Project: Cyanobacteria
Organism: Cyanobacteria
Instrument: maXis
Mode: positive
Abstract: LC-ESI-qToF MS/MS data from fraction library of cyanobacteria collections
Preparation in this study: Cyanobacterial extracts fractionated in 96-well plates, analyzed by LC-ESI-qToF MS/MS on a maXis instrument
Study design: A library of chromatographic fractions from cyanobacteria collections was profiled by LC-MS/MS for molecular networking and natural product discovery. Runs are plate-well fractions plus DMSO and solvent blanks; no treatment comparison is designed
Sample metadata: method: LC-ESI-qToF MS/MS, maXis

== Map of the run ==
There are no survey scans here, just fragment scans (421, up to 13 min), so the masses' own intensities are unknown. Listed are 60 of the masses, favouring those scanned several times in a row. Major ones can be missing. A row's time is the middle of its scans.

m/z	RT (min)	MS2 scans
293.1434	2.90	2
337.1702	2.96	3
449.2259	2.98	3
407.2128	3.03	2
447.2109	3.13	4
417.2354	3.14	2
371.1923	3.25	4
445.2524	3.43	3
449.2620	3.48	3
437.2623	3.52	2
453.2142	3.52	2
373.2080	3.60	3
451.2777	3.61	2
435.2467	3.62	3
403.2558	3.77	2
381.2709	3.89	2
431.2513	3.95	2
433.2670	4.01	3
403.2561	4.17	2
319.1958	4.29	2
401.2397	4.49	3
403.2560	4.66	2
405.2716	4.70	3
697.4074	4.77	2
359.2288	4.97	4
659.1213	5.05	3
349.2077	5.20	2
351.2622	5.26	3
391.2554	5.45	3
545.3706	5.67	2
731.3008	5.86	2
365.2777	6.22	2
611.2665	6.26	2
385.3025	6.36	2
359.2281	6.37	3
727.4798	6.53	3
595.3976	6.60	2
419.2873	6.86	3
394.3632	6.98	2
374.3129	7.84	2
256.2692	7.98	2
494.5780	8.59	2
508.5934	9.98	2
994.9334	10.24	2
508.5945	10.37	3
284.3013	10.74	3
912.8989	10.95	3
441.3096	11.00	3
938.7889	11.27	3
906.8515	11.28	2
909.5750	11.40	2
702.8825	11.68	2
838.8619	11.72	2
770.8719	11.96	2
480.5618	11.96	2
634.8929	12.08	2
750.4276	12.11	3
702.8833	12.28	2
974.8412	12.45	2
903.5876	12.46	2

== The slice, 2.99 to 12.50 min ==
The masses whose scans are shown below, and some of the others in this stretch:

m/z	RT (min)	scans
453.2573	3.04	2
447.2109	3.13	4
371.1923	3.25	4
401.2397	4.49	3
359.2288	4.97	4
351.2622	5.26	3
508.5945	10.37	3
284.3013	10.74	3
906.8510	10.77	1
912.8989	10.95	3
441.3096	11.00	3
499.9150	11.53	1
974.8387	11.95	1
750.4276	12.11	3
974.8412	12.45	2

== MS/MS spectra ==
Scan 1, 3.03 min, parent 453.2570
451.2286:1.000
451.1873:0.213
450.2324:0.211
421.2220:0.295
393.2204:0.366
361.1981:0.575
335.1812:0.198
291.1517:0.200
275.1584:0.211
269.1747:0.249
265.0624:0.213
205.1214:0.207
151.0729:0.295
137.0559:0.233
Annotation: Tentative composition C26H38NaO5+. This ion alone may not settle the call.

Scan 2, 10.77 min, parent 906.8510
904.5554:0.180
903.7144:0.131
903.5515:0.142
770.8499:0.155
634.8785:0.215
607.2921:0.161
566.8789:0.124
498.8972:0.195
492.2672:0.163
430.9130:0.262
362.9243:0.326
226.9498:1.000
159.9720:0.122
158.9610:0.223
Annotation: Tentative composition C57H112NO6+. Much of the strong signal is not assigned to this ion.

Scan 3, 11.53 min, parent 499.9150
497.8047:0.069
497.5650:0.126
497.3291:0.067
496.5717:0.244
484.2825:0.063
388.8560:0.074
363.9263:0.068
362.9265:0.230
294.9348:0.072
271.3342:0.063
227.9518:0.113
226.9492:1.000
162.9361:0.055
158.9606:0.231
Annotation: Likely inorganic or metal-containing ion. Confidence 0.80.

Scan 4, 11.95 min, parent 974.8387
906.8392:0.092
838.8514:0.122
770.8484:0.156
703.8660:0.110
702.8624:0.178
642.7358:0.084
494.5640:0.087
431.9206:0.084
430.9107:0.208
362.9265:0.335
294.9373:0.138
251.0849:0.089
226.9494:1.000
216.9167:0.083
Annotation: Tentative composition C58H113NNaO8+. This ion alone may not settle the call. Much of the strong signal is not assigned to this ion.

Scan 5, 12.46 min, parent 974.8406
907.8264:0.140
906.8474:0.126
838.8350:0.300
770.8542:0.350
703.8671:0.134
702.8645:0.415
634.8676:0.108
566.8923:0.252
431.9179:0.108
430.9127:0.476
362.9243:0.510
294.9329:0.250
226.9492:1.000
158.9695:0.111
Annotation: Tentative composition C58H113NNaO8+. This ion alone may not settle the call. Much of the strong signal is not assigned to this ion.

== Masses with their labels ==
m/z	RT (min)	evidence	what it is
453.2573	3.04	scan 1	tentatively C26H38NaO5+
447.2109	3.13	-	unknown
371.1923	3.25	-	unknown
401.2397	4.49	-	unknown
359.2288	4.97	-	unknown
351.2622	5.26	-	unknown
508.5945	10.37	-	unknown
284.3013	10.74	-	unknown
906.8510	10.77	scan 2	tentatively C57H112NO6+ (the spectrum may be mixed)
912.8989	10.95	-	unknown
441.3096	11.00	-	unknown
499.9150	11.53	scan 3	probably an inorganic or metal-containing ion
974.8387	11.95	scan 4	tentatively C58H113NNaO8+ (the spectrum may be mixed)
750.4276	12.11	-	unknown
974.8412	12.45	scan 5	tentatively C58H113NNaO8+ (the spectrum may be mixed)